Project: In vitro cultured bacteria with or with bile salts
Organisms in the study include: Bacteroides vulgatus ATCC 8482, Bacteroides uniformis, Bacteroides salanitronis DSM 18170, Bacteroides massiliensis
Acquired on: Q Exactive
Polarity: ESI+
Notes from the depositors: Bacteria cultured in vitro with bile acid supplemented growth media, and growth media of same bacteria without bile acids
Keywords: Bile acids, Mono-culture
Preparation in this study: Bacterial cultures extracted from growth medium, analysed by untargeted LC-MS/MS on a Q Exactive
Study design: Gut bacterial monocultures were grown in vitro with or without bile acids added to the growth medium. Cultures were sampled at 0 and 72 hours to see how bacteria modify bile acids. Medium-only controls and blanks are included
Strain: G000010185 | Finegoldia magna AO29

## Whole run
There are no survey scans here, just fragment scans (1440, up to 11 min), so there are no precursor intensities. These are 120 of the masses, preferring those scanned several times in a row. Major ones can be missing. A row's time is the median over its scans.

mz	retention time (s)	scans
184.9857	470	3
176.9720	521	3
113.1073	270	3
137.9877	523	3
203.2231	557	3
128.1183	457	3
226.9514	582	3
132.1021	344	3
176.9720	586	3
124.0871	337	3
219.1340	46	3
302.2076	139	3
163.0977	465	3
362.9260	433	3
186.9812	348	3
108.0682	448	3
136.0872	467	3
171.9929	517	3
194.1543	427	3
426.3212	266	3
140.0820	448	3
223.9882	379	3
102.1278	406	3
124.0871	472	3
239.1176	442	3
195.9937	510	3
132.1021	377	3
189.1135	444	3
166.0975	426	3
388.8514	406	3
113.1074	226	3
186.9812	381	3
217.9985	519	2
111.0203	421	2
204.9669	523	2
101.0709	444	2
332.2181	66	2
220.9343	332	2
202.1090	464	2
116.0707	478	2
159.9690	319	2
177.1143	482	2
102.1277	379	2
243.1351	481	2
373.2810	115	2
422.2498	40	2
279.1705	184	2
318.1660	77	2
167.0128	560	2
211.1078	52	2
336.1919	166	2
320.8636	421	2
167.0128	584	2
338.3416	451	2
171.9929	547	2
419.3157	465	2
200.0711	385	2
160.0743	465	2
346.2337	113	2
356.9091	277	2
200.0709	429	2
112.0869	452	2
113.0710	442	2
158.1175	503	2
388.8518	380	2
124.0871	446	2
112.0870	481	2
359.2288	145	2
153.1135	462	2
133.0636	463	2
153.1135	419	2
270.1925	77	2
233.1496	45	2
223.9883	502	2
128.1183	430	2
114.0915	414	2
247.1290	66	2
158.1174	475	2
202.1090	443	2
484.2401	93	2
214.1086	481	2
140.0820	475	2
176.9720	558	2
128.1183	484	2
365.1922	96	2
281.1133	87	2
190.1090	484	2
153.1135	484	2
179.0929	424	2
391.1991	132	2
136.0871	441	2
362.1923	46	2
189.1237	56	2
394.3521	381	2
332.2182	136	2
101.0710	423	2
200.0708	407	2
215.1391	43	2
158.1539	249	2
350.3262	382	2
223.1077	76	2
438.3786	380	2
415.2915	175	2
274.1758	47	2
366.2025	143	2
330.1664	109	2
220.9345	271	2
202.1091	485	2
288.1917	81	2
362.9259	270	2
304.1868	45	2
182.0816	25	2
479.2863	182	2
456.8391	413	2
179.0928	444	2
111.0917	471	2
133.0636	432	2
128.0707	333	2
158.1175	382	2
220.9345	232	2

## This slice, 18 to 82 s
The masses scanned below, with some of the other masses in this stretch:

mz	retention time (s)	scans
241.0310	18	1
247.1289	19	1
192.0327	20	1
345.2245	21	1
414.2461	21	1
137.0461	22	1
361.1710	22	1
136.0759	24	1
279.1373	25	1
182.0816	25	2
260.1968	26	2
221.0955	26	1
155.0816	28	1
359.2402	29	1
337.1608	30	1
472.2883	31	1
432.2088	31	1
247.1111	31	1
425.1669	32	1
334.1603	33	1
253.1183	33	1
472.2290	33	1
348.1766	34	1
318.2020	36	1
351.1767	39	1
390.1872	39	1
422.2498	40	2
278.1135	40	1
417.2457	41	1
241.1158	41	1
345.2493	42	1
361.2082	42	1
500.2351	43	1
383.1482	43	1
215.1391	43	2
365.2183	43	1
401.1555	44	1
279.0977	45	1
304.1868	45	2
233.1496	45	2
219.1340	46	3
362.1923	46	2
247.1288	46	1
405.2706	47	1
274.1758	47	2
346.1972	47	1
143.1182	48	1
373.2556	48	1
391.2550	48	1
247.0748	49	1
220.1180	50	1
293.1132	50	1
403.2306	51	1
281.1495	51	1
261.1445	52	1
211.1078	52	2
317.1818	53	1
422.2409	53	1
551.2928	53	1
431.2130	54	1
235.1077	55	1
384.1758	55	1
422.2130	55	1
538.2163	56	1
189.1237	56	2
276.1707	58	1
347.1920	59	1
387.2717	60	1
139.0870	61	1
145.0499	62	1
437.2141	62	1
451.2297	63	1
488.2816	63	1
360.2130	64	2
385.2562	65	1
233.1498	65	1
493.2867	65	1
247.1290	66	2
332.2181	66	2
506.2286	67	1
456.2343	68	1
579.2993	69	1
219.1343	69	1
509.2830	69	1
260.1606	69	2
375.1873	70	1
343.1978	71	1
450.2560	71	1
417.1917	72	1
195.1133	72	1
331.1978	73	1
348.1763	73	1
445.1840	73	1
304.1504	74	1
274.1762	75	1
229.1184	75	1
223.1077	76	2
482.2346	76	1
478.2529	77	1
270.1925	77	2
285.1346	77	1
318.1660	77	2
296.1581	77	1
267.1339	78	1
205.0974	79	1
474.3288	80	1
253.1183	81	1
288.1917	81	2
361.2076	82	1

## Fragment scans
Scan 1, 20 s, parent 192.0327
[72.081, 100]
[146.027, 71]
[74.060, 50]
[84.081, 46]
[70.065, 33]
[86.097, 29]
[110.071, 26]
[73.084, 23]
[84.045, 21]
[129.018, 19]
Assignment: C6H10NO4S+; most likely C6H9NO4S as [M+H]+. No structure assigned. Estimated probability 0.78. Class: Carboxylic acids and derivatives.
Candidates for C6H9NO4S [M+H]+, with the chance of each: 2-methyl-1,3-thiazolidine-2,4-dicarboxylic acid, CC1(C(=O)O)NC(C(=O)O)CS1: 21%; thiomorpholine-3,5-dicarboxylic acid, O=C(O)C1CSCC(C(=O)O)N1: 6%; not listed: 73%
Peaks: 70.065 = C4H8N+; 72.081 = C4H10N+; 74.060 = C3H8NO+; 84.045 = C4H6NO+; 84.081 = C5H10N+; 129.018 = C5H5O4+ loss of CH5NS; 146.027 = C5H8NO2S+ loss of CH2O2

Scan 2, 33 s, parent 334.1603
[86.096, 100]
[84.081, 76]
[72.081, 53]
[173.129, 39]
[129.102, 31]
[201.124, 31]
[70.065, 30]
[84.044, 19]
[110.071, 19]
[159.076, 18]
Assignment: C13H24N3O7+; most likely C13H23N3O7 as [M+H]+. No structure assigned. Estimated probability 0.94.
Peaks: 70.065 = C4H8N+; 72.081 = C4H10N+; 84.044 = C4H6NO+; 84.081 = C5H10N+; 86.096 = C5H12N+; 110.071 = C5H8N3+; 129.102 = C6H13N2O+; 159.076 = C6H11N2O3+; 173.129 = C8H17N2O2+; 201.124 = C9H17N2O3+

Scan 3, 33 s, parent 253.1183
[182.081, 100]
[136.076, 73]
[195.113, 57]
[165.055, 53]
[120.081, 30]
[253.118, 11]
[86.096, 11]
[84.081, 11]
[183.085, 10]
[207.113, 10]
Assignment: Level 3: related to the [M+H]+ ion of Gly-Tyr, NCC(=O)NC(Cc1ccc(O)cc1)C(=O)O, with +CH2 (+14.0157 Da). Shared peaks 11, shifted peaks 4. Likely C12H16N2O4, observed as [M+H]+. The scaffold is a hypothesis.
Peaks: 84.081 = C5H10N+; 86.096 = C5H12N+; 120.081 = C8H10N+; 136.076 = C8H10NO+; 165.055 = C9H9O3+ loss of C3H8N2O; 182.081 = C9H12NO3+ loss of C3H5NO; 207.113 = C11H15N2O2+ loss of CH2O2; 253.118 = precursor

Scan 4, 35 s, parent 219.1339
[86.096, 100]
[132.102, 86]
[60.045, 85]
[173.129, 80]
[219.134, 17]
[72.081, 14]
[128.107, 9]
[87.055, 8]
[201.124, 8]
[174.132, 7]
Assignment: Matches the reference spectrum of Serylleucine. Formula C9H18N2O4, ion [M+H]+, structure CC(C)CC(NC(=O)C(N)CO)C(=O)O. The spectrum does not separate it from Ser-Ile (CCC(C)C(NC(=O)C(N)CO)C(=O)O). (Organic acids and derivatives / Carboxylic acids and derivatives).
Peaks: 60.045 = C2H6NO+; 72.081 = C4H10N+; 86.096 = C5H12N+; 87.055 = C3H7N2O+; 128.107 = C7H14NO+ loss of C2H5NO3; 132.102 = C6H14NO2+ loss of C3H5NO2; 173.129 = C8H17N2O2+ loss of CH2O2; 201.124 = C9H17N2O3+ loss of H2O; 219.134 = precursor

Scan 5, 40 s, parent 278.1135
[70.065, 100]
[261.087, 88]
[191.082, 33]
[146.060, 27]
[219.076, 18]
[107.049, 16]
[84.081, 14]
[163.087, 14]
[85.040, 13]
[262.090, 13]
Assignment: C13H16N3O4+; most likely C13H15N3O4 as [M+H]+. No structure assigned. Estimated probability 0.92. Class: Carboxylic acids and derivatives.
Candidates, with the chance of each: NC(=O)CC1NC(=O)C(Cc2ccc(O)cc2)NC1=O as [M+H]+ (in silico): 20%; CC(=O)N1CC(=O)NC(=Cc2ccc(O)cc2)C1=O as [M+NH4]+: 4%; not listed: 76%
Peaks: 70.065 = C4H8N+; 84.081 = C5H10N+; 85.040 = C3H5N2O+; 107.049 = C7H7O+; 146.060 = C9H8NO+; 163.087 = C9H11N2O+; 191.082 = C10H11N2O2+ loss of C3H5NO2; 219.076 = C11H11N2O3+ loss of C2H5NO; 261.087 = C13H13N2O4+ loss of NH3

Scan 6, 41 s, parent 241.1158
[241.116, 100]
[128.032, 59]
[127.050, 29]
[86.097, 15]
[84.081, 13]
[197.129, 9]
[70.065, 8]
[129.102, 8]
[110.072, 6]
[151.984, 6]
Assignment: Comes out with scan 4, and together they fit one molecule, C9H18N2O4, as [M+H]+ there and [M+Na]+ here. The ion is then C9H18N2NaO4+.
Peaks: 70.065 = C4H8N+; 84.081 = C5H10N+; 86.097 = C5H12N+; 127.050 = C5H7N2O2+; 128.032 = C3H7NNaO3+; 129.102 = C6H13N2O+; 241.116 = precursor

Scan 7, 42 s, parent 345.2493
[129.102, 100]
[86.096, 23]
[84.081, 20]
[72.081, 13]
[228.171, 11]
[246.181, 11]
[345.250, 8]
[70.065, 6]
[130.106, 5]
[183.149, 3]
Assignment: C16H33N4O4+; most likely C16H32N4O4 as [M+H]+. No structure assigned. Estimated probability 0.97. Class: Polypeptides.
Candidates for C16H32N4O4 [M+H]+, with the chance of each: Lys-Val-Val, CC(C)C(NC(=O)C(NC(=O)C(N)CCCCN)C(C)C)C(=O)O: 44%; not listed: 56%
Peaks: 70.065 = C4H8N+; 72.081 = C4H10N+; 84.081 = C5H10N+; 86.096 = C5H12N+; 129.102 = C6H13N2O+; 228.171 = C11H22N3O2+; 246.181 = C11H24N3O3+ loss of C5H9NO; 345.250 = precursor

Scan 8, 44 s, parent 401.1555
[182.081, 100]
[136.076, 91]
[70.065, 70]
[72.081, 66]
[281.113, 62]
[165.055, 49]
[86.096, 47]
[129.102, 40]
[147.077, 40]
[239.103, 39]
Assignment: C17H25N2O9+; most likely C17H24N2O9 as [M+H]+. No structure assigned. Estimated probability 0.91.
Peaks: 70.065 = C4H8N+; 72.081 = C4H10N+; 86.096 = C5H12N+; 129.102 = C6H13N2O+; 136.076 = C8H10NO+; 147.077 = C5H11N2O3+; 165.055 = C9H9O3+; 182.081 = C9H12NO3+; 239.103 = C11H15N2O4+; 281.113 = C13H17N2O5+

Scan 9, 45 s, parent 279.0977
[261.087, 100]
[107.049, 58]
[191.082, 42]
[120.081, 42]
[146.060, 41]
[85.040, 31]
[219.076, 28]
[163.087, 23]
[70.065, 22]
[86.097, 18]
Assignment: C13H15N2O5+; most likely C13H14N2O5 as [M+H]+. No structure assigned. Estimated probability 0.95. Class: Carboxylic acids and derivatives.
Candidates for C13H14N2O5 [M+H]+, with the chance of each: O=C(O)CC1NC(=O)C(Cc2ccc(O)cc2)NC1=O (in silico): 19%; not listed: 81%
Peaks: 70.065 = C4H8N+; 85.040 = C3H5N2O+; 107.049 = C7H7O+; 120.081 = C8H10N+; 146.060 = C9H8NO+; 163.087 = C9H11N2O+; 191.082 = C10H11N2O2+ loss of C3H4O3; 219.076 = C11H11N2O3+ loss of C2H4O2; 261.087 = C13H13N2O4+ loss of H2O

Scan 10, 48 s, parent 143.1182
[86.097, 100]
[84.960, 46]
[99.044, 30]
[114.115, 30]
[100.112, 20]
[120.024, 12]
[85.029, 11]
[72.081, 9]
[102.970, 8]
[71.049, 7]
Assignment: Ion formula probably C7H15N2O+. Possibly formed in the source. Estimated probability 0.82.
Peaks: 71.049 = C4H7O+ loss of C3H8N2; 72.081 = C4H10N+ loss of C3H5NO; 86.097 = C5H12N+ loss of C2H3NO; 100.112 = C6H14N+ loss of HNCO

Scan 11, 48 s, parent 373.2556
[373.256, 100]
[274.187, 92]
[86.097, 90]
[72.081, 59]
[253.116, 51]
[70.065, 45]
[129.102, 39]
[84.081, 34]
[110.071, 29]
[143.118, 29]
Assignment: C16H33N6O4+; most likely C16H32N6O4 as [M+H]+. No structure assigned. Estimated probability 0.96.
Peaks: 70.065 = C4H8N+; 72.081 = C4H10N+; 84.081 = C5H10N+; 86.097 = C5H12N+; 110.071 = C5H8N3+; 129.102 = C6H13N2O+; 143.118 = C7H15N2O+; 274.187 = C11H24N5O3+ loss of C5H9NO; 373.256 = precursor

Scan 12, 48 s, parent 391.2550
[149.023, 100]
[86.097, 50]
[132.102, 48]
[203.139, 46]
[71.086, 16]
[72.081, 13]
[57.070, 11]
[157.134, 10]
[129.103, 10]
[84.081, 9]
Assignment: Low-mass fragments fit 157.134 C8H17N2O+, 132.102 C6H14NO2+, 129.103 C6H13N2O+, 86.097 C5H12N+, 84.081 C5H10N+, 72.081 C4H10N+, 71.086 C5H11+, 57.070 C4H9+. Possible markers: 86.097 (leucine or isoleucine immonium). No confident formula. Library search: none.

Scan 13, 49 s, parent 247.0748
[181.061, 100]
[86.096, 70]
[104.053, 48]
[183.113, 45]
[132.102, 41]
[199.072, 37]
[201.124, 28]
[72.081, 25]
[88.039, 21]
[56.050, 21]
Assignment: C9H15N2O4S+; most likely C9H14N2O4S as [M+H]+. No structure assigned. Estimated probability 0.83.
Candidates, with the chance of each: CSCCC1NC(=O)C(CC(=O)O)NC1=O as [M+H]+ (in silico): 15%; Asp-Met, CSCCC(NC(=O)C(N)CC(=O)O)C(=O)O as [M+H-H2O]+: 4%; not listed: 81%
Peaks: 56.050 = C3H6N+; 72.081 = C4H10N+; 86.096 = C5H12N+; 88.039 = C3H6NO2+; 104.053 = C4H10NS+; 132.102 = C6H14NO2+; 181.061 = C8H9N2O3+; 183.113 = C9H15N2O2+ loss of O2S; 199.072 = C8H11N2O4+ loss of CH4S

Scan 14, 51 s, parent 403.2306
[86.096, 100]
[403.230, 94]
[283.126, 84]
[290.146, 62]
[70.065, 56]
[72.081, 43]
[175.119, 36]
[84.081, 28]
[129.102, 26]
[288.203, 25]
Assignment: Tentatively Asp-Ile-Arg, CCC(C)C(NC(=O)C(N)CC(=O)O)C(=O)NC(CCCN=C(N)N)C(=O)O or a related isomer (C16H30N6O6, [M+H]+). Estimated probability 0.51. Class: Polypeptides.
Peaks: 70.065 = C4H8N+; 72.081 = C4H10N+; 84.081 = C5H10N+; 86.096 = C5H12N+; 129.102 = C6H13N2O+; 175.119 = C6H15N4O2+; 288.203 = C12H26N5O3+; 290.146 = C10H20N5O5+; 403.230 = precursor

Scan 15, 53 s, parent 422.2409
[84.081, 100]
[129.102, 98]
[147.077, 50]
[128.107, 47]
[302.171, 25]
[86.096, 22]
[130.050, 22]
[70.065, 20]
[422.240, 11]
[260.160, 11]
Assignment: C20H32N5O5+; most likely C20H31N5O5 as [M+H]+. No structure assigned. Estimated probability 0.77.
Peaks: 70.065 = C4H8N+; 84.081 = C5H10N+; 86.096 = C5H12N+; 128.107 = C7H14NO+; 129.102 = C6H13N2O+; 130.050 = C5H8NO3+; 147.077 = C5H11N2O3+; 260.160 = C11H22N3O4+; 302.171 = C13H24N3O5+; 422.240 = precursor

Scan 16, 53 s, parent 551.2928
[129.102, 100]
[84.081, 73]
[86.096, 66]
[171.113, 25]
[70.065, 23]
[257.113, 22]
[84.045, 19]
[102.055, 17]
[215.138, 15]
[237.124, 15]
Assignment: Low-mass fragments fit 171.113 C8H15N2O2+, 129.102 C6H13N2O+, 102.055 C4H8NO2+, 86.096 C5H12N+, 84.081 C5H10N+, 84.045 C4H6NO+, 70.065 C4H8N+. Possible markers: 86.096 (leucine or isoleucine immonium), 84.081 (lysine or pipecolate immonium), 84.045 (glutamate or glutamine fragment). Formula candidates: C23H43N4O11+, score 0.11. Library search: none.

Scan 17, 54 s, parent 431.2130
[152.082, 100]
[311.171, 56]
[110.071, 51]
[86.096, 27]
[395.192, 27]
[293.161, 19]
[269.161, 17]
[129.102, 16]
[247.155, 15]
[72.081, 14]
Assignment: C18H31N4O8+; most likely C18H30N4O8 as [M+H]+. No structure assigned. Estimated probability 0.78.
Candidates for C18H30N4O8 [M+H]+, with the chance of each: CC(C)CC(NC(=O)C(Cc1c[nH]cn1)NCC1(O)OC(CO)C(O)C1O)C(=O)O (in silico): 6%; CC(C)CC(NC(=O)C(Cc1cnc[nH]1)NC1OC(CO)C(O)C(O)C1O)C(=O)O: 5%; CCC(C)C(NC(=O)C(Cc1c[nH]cn1)NCC1(O)OC(CO)C(O)C1O)C(=O)O (in silico): 3%; not listed: 86%
Peaks: 72.081 = C4H10N+; 86.096 = C5H12N+; 110.071 = C5H8N3+; 129.102 = C6H13N2O+; 152.082 = C7H10N3O+; 247.155 = C13H19N4O+; 269.161 = C12H21N4O3+; 293.161 = C14H21N4O3+; 395.192 = C18H27N4O6+ loss of 2 H2O

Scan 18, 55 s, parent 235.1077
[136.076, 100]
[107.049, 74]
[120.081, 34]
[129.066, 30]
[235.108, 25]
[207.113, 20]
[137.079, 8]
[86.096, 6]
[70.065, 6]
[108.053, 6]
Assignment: The ion is C12H15N2O3+. Estimated probability 1.00. Class: Carboxylic acids and derivatives.
Peaks: 70.065 = C4H8N+; 107.049 = C7H7O+; 120.081 = C8H10N+; 129.066 = C5H9N2O2+; 136.076 = C8H10NO+ loss of C4H5NO2; 207.113 = C11H15N2O2+ loss of CO; 235.108 = precursor

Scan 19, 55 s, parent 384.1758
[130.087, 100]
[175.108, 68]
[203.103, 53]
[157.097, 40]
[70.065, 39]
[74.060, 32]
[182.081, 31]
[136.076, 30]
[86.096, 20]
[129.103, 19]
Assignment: Likely Thr-Thr-Tyr, CC(O)C(N)C(=O)NC(C(=O)NC(Cc1ccc(O)cc1)C(=O)O)C(C)O or a close isomer (C17H25N3O7, [M+H]+). Estimated probability 0.72.
Peaks: 70.065 = C4H8N+; 74.060 = C3H8NO+; 86.096 = C5H12N+; 129.103 = C6H13N2O+; 130.087 = C6H12NO2+; 136.076 = C8H10NO+; 157.097 = C7H13N2O2+; 175.108 = C7H15N2O3+; 182.081 = C9H12NO3+; 203.103 = C8H15N2O4+

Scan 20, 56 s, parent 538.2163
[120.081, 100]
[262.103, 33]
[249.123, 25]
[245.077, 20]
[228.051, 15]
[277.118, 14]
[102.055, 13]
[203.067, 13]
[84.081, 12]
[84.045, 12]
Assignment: C23H32N5O10+; most likely C23H31N5O10 as [M+H]+. No structure assigned. Estimated probability 0.92. Class: Polypeptides.
Candidates for C23H31N5O10 [M+H]+, with the chance of each: NC(=O)CC(NC(=O)C(CCC(=O)O)NC(=O)C(N)Cc1ccccc1)C(=O)NC(CCC(=O)O)C(=O)O (in silico): 22%; not listed: 78%
Peaks: 84.045 = C4H6NO+; 84.081 = C5H10N+; 102.055 = C4H8NO2+; 120.081 = C8H10N+; 203.067 = C7H11N2O5+; 228.051 = C9H10NO6+; 245.077 = C9H13N2O6+; 249.123 = C13H17N2O3+; 262.103 = C9H16N3O6+; 277.118 = C14H17N2O4+

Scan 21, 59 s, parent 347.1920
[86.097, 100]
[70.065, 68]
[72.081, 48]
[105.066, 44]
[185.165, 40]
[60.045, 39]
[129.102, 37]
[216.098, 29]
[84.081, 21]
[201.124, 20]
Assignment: Tentatively Leu-Gln-Ser, CC(C)CC(N)C(=O)NC(CCC(N)=O)C(=O)NC(CO)C(=O)O or a related isomer (C14H26N4O6, [M+H]+). Estimated probability 0.52.
Peaks: 60.045 = C2H6NO+; 70.065 = C4H8N+; 72.081 = C4H10N+; 84.081 = C5H10N+; 86.097 = C5H12N+; 105.066 = C3H9N2O2+; 129.102 = C6H13N2O+; 185.165 = C10H21N2O+; 201.124 = C9H17N2O3+; 216.098 = C8H14N3O4+

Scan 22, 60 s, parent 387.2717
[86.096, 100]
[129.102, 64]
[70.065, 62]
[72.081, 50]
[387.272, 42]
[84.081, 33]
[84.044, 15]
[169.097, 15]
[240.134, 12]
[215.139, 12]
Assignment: Tentatively Ile-Arg-Val, CCC(C)C(N)C(=O)NC(CCCN=C(N)N)C(=O)NC(C(=O)O)C(C)C or a related isomer (C17H34N6O4, [M+H]+). Estimated probability 0.51.
Peaks: 70.065 = C4H8N+; 72.081 = C4H10N+; 84.044 = C4H6NO+; 84.081 = C5H10N+; 86.096 = C5H12N+; 129.102 = C6H13N2O+; 169.097 = C8H13N2O2+; 215.139 = C10H19N2O3+; 240.134 = C11H18N3O3+; 387.272 = precursor

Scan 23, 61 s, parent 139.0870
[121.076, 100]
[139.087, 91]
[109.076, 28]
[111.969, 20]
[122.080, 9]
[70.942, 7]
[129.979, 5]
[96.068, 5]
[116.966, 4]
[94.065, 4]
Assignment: C7H11N2O+; most likely C7H10N2O as [M+H]+. No structure assigned. Estimated probability 0.86.
Candidates for C7H10N2O [M+H]+, with the chance of each: 3-(2-methyl-1H-imidazol-5-yl)prop-2-en-1-ol, Cc1ncc(C=CCO)[nH]1: 8%; 3-(5-methyl-1H-imidazol-4-yl)prop-2-en-1-ol, Cc1[nH]cnc1C=CCO: 7%; not listed: 85%
Peaks: 109.076 = C6H9N2+ loss of CH2O; 121.076 = C7H9N2+ loss of H2O; 139.087 = precursor

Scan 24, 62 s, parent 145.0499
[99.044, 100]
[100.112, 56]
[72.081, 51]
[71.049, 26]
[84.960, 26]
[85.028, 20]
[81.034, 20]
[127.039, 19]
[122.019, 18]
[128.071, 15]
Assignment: The ion is C6H9O4+. Possibly formed in the source.

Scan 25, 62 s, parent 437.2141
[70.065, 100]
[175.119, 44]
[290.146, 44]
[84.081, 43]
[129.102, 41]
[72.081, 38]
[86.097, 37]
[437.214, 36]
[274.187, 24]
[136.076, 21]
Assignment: Tentatively Asp-Arg-Phe, NC(N)=NCCCC(NC(=O)C(N)CC(=O)O)C(=O)NC(Cc1ccccc1)C(=O)O or a related isomer (C19H28N6O6, [M+H]+). Estimated probability 0.58. Class: Polypeptides.
Peaks: 70.065 = C4H8N+; 72.081 = C4H10N+; 84.081 = C5H10N+; 86.097 = C5H12N+; 129.102 = C6H13N2O+; 136.076 = C8H10NO+; 175.119 = C6H15N4O2+; 274.187 = C11H24N5O3+; 290.146 = C10H20N5O5+; 437.214 = precursor

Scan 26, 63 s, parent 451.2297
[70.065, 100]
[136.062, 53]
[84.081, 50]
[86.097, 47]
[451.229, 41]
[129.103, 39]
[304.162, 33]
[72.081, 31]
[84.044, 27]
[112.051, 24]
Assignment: Tentatively Arg-Glu-Phe, NC(N)=NCCCC(N)C(=O)NC(CCC(=O)O)C(=O)NC(Cc1ccccc1)C(=O)O or a related isomer (C20H30N6O6, [M+H]+). Estimated probability 0.52.
Candidates for C20H30N6O6 [M+H]+, with the chance of each: Arg-Glu-Phe, NC(N)=NCCCC(N)C(=O)NC(CCC(=O)O)C(=O)NC(Cc1ccccc1)C(=O)O: 32%; not listed: 68%
Peaks: 70.065 = C4H8N+; 72.081 = C4H10N+; 84.044 = C4H6NO+; 84.081 = C5H10N+; 86.097 = C5H12N+; 112.051 = C4H6N3O+; 129.103 = C6H13N2O+; 136.062 = C5H6N5+; 304.162 = C11H22N5O5+; 451.229 = precursor

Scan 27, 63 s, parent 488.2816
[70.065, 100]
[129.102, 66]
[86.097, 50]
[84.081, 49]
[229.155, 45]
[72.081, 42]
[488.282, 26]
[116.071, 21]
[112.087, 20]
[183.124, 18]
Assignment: Low-mass fragments fit 129.102 C6H13N2O+, 116.071 C5H10NO2+, 112.087 C5H10N3+, 86.097 C5H12N+, 84.081 C5H10N+, 72.081 C4H10N+, 70.065 C4H8N+. Possible markers: 86.097 (leucine or isoleucine immonium), 84.081 (lysine or pipecolate immonium), 70.065 (proline immonium). No confident formula. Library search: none.

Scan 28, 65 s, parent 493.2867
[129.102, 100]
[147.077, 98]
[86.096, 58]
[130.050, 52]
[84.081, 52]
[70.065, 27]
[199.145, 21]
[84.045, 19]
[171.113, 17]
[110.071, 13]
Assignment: Low-mass fragments fit 171.113 C8H15N2O2+, 147.077 C5H11N2O3+, 130.050 C5H8NO3+, 129.102 C6H13N2O+, 110.071 C5H8N3+, 86.096 C5H12N+, 84.081 C5H10N+, 84.045 C4H6NO+, 70.065 C4H8N+. Possible markers: 86.096 (leucine or isoleucine immonium), 84.081 (lysine or pipecolate immonium), 84.045 (glutamate or glutamine fragment). Formula candidates: C21H41N4O9+, score 0.40. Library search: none.

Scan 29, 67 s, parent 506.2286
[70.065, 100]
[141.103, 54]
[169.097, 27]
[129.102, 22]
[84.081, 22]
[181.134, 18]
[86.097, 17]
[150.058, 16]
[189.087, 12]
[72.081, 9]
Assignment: C20H36N5O8S+; most likely C20H35N5O8S as [M+H]+. No structure assigned. Estimated probability 0.87.
Candidates for C20H35N5O8S [M+H]+, with the chance of each: CSCCC(NC(=O)C(NC(=O)C(CO)NC(=O)C1CCCN1C(=O)C(C)N)C(C)O)C(=O)O (in silico): 19%; not listed: 81%
Peaks: 70.065 = C4H8N+; 72.081 = C4H10N+; 84.081 = C5H10N+; 86.097 = C5H12N+; 129.102 = C6H13N2O+; 141.103 = C7H13N2O+; 150.058 = C5H12NO2S+; 169.097 = C8H13N2O2+; 181.134 = C10H17N2O+; 189.087 = C7H13N2O4+

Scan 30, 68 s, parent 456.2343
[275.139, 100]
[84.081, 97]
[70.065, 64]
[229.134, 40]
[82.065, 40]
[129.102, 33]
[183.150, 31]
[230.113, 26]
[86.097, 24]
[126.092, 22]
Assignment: Ion formula probably C21H34N3O8+. Estimated probability 0.56.
Peaks: 70.065 = C4H8N+; 82.065 = C5H8N+; 84.081 = C5H10N+; 86.097 = C5H12N+; 126.092 = C7H12NO+; 129.102 = C6H13N2O+; 183.150 = C10H19N2O+; 229.134 = C14H17N2O+; 230.113 = C9H16N3O4+; 275.139 = C15H19N2O3+

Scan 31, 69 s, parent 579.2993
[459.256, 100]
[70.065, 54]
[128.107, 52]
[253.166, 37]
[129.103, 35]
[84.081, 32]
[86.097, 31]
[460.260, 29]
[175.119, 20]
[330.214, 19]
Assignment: Low-mass fragments fit 129.103 C6H13N2O+, 128.107 C7H14NO+, 86.097 C5H12N+, 84.081 C5H10N+, 70.065 C4H8N+. Possible markers: 86.097 (leucine or isoleucine immonium), 84.081 (lysine or pipecolate immonium), 70.065 (proline immonium). No confident formula. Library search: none.

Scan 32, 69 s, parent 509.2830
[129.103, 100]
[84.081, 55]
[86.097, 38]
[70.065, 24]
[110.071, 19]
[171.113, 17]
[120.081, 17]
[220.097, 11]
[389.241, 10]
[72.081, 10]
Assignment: Low-mass fragments fit 171.113 C8H15N2O2+, 129.103 C6H13N2O+, 120.081 C8H10N+, 110.071 C5H8N3+, 86.097 C5H12N+, 84.081 C5H10N+, 72.081 C4H10N+, 70.065 C4H8N+. Possible markers: 120.081 (phenylalanine immonium), 110.071 (histidine immonium), 86.097 (leucine or isoleucine immonium). No confident formula. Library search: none.

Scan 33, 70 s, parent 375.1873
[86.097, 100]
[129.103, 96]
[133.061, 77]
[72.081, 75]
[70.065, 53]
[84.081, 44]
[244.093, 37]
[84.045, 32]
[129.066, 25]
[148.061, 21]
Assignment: Tentatively Leu-Asp-Gln, CC(C)CC(N)C(=O)NC(CC(=O)O)C(=O)NC(CCC(N)=O)C(=O)O or a related isomer (C15H26N4O7, [M+H]+). Estimated probability 0.52.
Peaks: 70.065 = C4H8N+; 72.081 = C4H10N+; 84.045 = C4H6NO+; 84.081 = C5H10N+; 86.097 = C5H12N+; 129.066 = C5H9N2O2+; 129.103 = C6H13N2O+; 133.061 = C4H9N2O3+; 148.061 = C5H10NO4+; 244.093 = C9H14N3O5+

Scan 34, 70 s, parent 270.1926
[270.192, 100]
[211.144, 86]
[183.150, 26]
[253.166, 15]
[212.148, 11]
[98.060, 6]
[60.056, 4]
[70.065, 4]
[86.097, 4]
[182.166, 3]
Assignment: Tentatively cyclo(L-Leu-Arg), CC(C)CC1NC(=O)C(CCCNC(=N)N)NC1=O or a related isomer (C12H23N5O2, [M+H]+). Estimated probability 0.51. Class: Carboxylic acids and derivatives.
Candidates for C12H23N5O2 [M+H]+, with the chance of each: cyclo(L-Leu-Arg), CC(C)CC1NC(=O)C(CCCNC(=N)N)NC1=O: 36%; CCC(C)C1NC(=O)C(CCCNC(=N)N)NC1=O (in silico): 8%; not listed: 56%
Peaks: 70.065 = C4H8N+; 86.097 = C5H12N+; 98.060 = C5H8NO+; 183.150 = C10H19N2O+ loss of C2H5N3O; 211.144 = C11H19N2O2+ loss of CH5N3; 253.166 = C12H21N4O2+ loss of NH3; 270.192 = precursor

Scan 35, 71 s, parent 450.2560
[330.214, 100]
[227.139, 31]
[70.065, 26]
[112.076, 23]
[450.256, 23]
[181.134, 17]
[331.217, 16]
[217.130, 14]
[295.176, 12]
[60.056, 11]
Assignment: Ion formula probably C18H36N5O8+. Estimated probability 0.52.
Peaks: 70.065 = C4H8N+; 112.076 = C6H10NO+; 181.134 = C10H17N2O+; 217.130 = C8H17N4O3+; 227.139 = C11H19N2O3+; 330.214 = C14H28N5O4+; 450.256 = precursor

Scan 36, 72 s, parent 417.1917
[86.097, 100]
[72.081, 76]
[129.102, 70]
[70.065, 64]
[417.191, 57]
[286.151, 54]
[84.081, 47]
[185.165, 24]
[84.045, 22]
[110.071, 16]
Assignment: Low-mass fragments fit 129.102 C6H13N2O+, 110.071 C5H8N3+, 86.097 C5H12N+, 84.081 C5H10N+, 84.045 C4H6NO+, 72.081 C4H10N+, 70.065 C4H8N+. Possible markers: 110.071 (histidine immonium), 86.097 (leucine or isoleucine immonium), 84.081 (lysine or pipecolate immonium). Formula candidates: C16H29N6O5S+, score 0.33; C24H25N4O3+, score 0.08. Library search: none.

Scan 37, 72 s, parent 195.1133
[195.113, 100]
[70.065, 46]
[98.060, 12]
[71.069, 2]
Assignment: Tentatively O=C1C2CCCN2C(=O)C2CCCN12 or a related isomer (C10H14N2O2, [M+H]+). Estimated probability 0.68.
Peaks: 70.065 = C4H8N+; 98.060 = C5H8NO+ loss of C5H7NO; 195.113 = precursor

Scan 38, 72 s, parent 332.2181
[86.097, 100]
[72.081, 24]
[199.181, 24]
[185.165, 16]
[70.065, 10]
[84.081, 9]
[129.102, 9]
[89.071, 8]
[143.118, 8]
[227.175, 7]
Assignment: C15H30N3O5+; most likely C15H29N3O5 as [M+H]+. No structure assigned. Estimated probability 0.95. Class: Polypeptides.
Candidates for C15H29N3O5 [M+H]+, with the chance of each: Ile-Ile-Ser, CCC(C)C(N)C(=O)NC(C(=O)NC(CO)C(=O)O)C(C)CC: 9%; Ile-Leu-Ser, CCC(C)C(N)C(=O)NC(CC(C)C)C(=O)NC(CO)C(=O)O: 8%; Leu-Ile-Ser, CCC(C)C(NC(=O)C(N)CC(C)C)C(=O)NC(CO)C(=O)O: 7%; Leu-Leu-Ser, CC(C)CC(N)C(=O)NC(CC(C)C)C(=O)NC(CO)C(=O)O: 5%; not listed: 71%
Peaks: 70.065 = C4H8N+; 72.081 = C4H10N+; 84.081 = C5H10N+; 86.097 = C5H12N+; 89.071 = C3H9N2O+; 129.102 = C6H13N2O+; 143.118 = C7H15N2O+; 185.165 = C10H21N2O+; 199.181 = C11H23N2O+; 227.175 = C12H23N2O2+

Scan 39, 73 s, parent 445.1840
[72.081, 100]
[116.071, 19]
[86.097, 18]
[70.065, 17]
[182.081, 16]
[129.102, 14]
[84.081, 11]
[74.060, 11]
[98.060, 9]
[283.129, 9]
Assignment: Low-mass fragments fit 129.102 C6H13N2O+, 116.071 C5H10NO2+, 98.060 C5H8NO+, 86.097 C5H12N+, 84.081 C5H10N+, 74.060 C3H8NO+, 72.081 C4H10N+, 70.065 C4H8N+. Possible markers: 86.097 (leucine or isoleucine immonium), 70.065 (proline immonium). No confident formula. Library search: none.

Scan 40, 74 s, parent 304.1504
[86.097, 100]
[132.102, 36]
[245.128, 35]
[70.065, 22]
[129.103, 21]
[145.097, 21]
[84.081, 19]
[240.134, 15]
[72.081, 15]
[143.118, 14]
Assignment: C12H22N3O6+; most likely C12H21N3O6 as [M+H]+. No structure assigned. Estimated probability 0.94.
Candidates for C12H21N3O6 [M+H]+, with the chance of each: Asp-Gly-Leu, CC(C)CC(NC(=O)CNC(=O)C(N)CC(=O)O)C(=O)O: 14%; Asp-Gly-Ile, CCC(C)C(NC(=O)CNC(=O)C(N)CC(=O)O)C(=O)O: 8%; not listed: 78%
Peaks: 70.065 = C4H8N+; 72.081 = C4H10N+; 84.081 = C5H10N+; 86.097 = C5H12N+; 129.103 = C6H13N2O+; 132.102 = C6H14NO2+; 143.118 = C7H15N2O+; 145.097 = C6H13N2O2+; 240.134 = C11H18N3O3+ loss of CH2O2 + H2O

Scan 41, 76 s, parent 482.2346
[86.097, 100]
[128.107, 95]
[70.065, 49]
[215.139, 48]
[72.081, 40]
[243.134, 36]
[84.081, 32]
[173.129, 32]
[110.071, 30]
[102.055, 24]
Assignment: Formula candidates: C19H36N3O11+, score 0.69. Assuming C19H36N3O11+: assigned ions: 243.134 C11H19N2O4+, 215.139 C10H19N2O3+, 173.129 C8H17N2O2+, 128.107 C7H14NO+, 110.071 C5H8N3+, 102.055 C4H8NO2+, 86.097 C5H12N+, 84.081 C5H10N+, 72.081 C4H10N+, 70.065 C4H8N+. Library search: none.

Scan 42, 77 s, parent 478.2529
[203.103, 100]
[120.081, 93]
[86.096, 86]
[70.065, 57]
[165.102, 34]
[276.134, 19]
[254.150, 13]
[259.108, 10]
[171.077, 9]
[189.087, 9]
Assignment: C19H36N5O9+; most likely C19H35N5O9 as [M+H]+. No structure assigned. A better scan would help confirm this. Estimated probability 0.74.
Peaks: 70.065 = C4H8N+; 86.096 = C5H12N+; 120.081 = C8H10N+; 165.102 = C9H13N2O+; 171.077 = C7H11N2O3+; 189.087 = C7H13N2O4+; 203.103 = C8H15N2O4+; 254.150 = C12H20N3O3+; 259.108 = C14H15N2O3+

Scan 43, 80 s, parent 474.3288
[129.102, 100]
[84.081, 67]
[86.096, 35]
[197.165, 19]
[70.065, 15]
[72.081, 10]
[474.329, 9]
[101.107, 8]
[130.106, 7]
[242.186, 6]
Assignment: C22H44N5O6+; most likely C22H43N5O6 as [M+H]+. No structure assigned. Estimated probability 0.98.
Peaks: 70.065 = C4H8N+; 72.081 = C4H10N+; 84.081 = C5H10N+; 86.096 = C5H12N+; 101.107 = C5H13N2+; 129.102 = C6H13N2O+; 197.165 = C11H21N2O+; 242.186 = C12H24N3O2+; 474.329 = precursor

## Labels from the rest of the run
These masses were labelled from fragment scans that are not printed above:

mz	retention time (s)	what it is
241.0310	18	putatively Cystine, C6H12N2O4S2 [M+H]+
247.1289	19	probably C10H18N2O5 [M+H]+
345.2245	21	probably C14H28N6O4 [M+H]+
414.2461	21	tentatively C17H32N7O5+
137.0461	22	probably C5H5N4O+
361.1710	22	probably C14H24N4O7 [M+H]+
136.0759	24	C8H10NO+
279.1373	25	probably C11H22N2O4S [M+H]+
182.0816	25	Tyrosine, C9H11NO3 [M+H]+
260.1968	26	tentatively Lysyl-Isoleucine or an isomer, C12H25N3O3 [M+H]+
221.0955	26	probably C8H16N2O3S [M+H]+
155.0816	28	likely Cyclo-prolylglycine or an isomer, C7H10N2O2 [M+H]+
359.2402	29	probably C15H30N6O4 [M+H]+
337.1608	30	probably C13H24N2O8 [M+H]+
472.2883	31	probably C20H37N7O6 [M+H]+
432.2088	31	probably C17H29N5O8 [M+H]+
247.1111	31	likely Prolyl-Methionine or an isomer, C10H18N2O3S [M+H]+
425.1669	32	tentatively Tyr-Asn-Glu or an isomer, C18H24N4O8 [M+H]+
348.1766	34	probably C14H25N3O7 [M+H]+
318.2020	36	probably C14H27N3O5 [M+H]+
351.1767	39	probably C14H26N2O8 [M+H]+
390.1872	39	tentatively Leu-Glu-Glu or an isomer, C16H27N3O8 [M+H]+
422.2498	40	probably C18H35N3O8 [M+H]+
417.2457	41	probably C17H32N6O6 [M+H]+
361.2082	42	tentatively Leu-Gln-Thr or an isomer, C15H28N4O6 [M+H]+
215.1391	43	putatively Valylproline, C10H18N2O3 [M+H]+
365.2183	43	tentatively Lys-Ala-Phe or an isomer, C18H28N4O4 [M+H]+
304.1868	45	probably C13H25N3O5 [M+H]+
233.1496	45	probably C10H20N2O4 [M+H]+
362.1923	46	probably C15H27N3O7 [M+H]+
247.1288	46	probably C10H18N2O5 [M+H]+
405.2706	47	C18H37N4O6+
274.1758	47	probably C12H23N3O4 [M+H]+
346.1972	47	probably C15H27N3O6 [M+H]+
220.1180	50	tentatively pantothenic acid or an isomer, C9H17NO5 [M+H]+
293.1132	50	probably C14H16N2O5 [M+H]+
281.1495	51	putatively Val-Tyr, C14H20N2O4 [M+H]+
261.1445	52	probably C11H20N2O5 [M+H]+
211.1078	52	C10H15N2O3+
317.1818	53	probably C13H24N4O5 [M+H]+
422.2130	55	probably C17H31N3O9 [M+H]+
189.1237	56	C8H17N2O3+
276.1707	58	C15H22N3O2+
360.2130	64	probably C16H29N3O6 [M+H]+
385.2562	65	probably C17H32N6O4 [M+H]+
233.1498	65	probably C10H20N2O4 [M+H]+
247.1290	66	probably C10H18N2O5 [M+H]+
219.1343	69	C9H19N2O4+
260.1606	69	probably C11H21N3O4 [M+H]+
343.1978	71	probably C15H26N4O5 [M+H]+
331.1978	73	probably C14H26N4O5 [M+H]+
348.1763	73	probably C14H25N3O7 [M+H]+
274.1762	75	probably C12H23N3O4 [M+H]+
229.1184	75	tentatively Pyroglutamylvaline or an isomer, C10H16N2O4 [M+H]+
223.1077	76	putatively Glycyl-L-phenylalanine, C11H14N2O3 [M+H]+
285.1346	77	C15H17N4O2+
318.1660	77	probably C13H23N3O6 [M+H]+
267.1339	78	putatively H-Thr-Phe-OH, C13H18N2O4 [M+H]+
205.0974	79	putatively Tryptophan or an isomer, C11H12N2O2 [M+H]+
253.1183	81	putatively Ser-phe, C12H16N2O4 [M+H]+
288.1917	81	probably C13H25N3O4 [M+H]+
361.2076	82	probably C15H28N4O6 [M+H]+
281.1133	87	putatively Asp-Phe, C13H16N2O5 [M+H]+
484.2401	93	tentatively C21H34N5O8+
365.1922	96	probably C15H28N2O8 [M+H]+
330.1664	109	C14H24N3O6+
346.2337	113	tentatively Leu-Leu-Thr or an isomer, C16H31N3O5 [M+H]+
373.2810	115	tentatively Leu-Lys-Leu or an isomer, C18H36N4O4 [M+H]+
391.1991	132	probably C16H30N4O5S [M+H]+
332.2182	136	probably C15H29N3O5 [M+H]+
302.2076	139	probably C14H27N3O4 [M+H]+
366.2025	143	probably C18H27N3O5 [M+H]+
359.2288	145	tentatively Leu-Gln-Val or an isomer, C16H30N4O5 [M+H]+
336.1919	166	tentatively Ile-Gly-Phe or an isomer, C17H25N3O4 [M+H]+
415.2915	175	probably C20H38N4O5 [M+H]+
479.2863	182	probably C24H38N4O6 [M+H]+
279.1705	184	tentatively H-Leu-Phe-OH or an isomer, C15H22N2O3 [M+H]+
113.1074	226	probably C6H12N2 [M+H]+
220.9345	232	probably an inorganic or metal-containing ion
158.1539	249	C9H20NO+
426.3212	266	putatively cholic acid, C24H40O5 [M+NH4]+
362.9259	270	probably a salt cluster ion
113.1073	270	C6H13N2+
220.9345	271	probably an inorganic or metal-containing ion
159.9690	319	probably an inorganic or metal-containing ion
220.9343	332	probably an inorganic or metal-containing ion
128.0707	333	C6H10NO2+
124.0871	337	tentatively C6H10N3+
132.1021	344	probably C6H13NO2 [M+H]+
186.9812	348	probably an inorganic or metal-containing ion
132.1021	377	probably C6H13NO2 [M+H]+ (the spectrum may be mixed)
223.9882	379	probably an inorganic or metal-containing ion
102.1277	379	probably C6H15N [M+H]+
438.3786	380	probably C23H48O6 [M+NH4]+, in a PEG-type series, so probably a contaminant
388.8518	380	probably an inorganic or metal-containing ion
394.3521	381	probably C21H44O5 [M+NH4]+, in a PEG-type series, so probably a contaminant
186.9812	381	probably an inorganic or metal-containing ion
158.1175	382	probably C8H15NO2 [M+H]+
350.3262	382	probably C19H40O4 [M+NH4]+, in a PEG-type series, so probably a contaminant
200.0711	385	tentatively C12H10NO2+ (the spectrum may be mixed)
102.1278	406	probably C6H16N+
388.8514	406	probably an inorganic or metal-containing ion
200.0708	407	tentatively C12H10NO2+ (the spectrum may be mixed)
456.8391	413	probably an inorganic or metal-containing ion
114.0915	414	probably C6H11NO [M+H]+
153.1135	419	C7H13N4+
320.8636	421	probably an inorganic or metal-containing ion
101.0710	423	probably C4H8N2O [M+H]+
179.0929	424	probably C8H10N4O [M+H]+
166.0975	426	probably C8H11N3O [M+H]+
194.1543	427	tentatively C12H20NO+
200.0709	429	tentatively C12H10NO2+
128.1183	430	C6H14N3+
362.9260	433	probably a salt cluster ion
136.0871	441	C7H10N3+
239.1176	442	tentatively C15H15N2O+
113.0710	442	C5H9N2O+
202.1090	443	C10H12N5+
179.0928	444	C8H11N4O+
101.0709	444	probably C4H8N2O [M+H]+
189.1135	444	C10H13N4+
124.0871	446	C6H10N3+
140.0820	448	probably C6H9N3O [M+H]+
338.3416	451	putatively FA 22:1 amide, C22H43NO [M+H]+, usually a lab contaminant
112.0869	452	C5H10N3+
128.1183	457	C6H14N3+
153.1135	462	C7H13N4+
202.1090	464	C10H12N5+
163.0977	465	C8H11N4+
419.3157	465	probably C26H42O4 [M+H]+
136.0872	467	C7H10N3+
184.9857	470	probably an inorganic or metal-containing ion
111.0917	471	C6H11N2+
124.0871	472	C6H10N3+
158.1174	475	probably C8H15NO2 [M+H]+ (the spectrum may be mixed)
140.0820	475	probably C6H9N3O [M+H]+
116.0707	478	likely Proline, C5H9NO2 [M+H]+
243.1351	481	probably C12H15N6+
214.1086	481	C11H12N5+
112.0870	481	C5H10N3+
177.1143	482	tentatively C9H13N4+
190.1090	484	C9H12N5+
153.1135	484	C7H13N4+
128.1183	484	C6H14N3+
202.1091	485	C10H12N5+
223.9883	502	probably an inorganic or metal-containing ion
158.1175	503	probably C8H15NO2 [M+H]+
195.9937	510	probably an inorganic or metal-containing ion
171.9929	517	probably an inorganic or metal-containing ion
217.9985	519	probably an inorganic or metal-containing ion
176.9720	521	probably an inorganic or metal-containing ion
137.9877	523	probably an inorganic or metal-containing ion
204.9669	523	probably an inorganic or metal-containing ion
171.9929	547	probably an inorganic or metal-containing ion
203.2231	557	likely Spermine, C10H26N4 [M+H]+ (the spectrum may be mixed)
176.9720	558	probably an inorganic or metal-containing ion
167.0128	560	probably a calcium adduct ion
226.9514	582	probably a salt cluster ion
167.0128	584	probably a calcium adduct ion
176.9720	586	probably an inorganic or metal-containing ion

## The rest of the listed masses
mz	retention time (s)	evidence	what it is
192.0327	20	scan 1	probably C6H9NO4S [M+H]+
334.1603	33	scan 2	probably C13H23N3O7 [M+H]+
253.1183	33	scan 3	probably C12H16N2O4 [M+H]+
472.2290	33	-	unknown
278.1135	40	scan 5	probably C13H15N3O4 [M+H]+
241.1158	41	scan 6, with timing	probably [M+Na]+ of the molecule that gives 219.1340 (putatively Serylleucine or an isomer)
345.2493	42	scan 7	probably C16H32N4O4 [M+H]+
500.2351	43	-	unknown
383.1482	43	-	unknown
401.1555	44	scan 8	probably C17H24N2O9 [M+H]+
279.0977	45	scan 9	probably C13H14N2O5 [M+H]+
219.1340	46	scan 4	putatively Serylleucine or an isomer, C9H18N2O4 [M+H]+
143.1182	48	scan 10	tentatively C7H15N2O+
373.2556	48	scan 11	probably C16H32N6O4 [M+H]+
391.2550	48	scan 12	unknown
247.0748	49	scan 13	probably C9H14N2O4S [M+H]+
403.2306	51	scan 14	tentatively Asp-Ile-Arg or an isomer, C16H30N6O6 [M+H]+
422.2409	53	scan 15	probably C20H31N5O5 [M+H]+
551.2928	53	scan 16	unknown
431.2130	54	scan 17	probably C18H30N4O8 [M+H]+
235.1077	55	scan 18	C12H15N2O3+
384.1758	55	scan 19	likely Thr-Thr-Tyr or an isomer, C17H25N3O7 [M+H]+
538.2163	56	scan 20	probably C23H31N5O10 [M+H]+
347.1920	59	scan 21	tentatively Leu-Gln-Ser or an isomer, C14H26N4O6 [M+H]+
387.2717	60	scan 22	tentatively Ile-Arg-Val or an isomer, C17H34N6O4 [M+H]+
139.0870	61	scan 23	probably C7H10N2O [M+H]+
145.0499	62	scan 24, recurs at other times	probably C6H9O4+ (perhaps background, or a peak's tail)
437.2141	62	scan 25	tentatively Asp-Arg-Phe or an isomer, C19H28N6O6 [M+H]+
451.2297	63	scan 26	tentatively Arg-Glu-Phe or an isomer, C20H30N6O6 [M+H]+
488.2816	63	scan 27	unknown
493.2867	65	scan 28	unknown
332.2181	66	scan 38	probably C15H29N3O5 [M+H]+
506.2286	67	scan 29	probably C20H35N5O8S [M+H]+
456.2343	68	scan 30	tentatively C21H34N3O8+
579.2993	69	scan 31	unknown
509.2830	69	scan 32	unknown
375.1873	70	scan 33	tentatively Leu-Asp-Gln or an isomer, C15H26N4O7 [M+H]+
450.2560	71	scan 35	tentatively C18H36N5O8+
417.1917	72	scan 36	unknown
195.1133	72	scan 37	tentatively O=C1C2CCCN2C(=O)C2CCCN12 or an isomer, C10H14N2O2 [M+H]+
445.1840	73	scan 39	unknown
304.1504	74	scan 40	probably C12H21N3O6 [M+H]+
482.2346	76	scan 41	unknown
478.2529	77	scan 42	probably C19H35N5O9 [M+H]+
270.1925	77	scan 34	tentatively cyclo(L-Leu-Arg) or an isomer, C12H23N5O2 [M+H]+
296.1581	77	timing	probably [M+Na]+ of the molecule that gives 274.1762 (C12H23N3O4)
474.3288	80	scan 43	probably C22H43N5O6 [M+H]+
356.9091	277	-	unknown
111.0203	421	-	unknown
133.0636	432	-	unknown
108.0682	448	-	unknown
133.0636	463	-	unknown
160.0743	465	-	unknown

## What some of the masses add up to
- At 46 s, 2 masses probably come from one molecule, putatively Serylleucine or an isomer (C9H18N2O4): 219.1340 [M+H]+ and 241.1158 [M+Na]+.
- At 75 s, 2 masses probably come from one molecule, C12H23N3O4: 274.1762 [M+H]+ and 296.1581 [M+Na]+.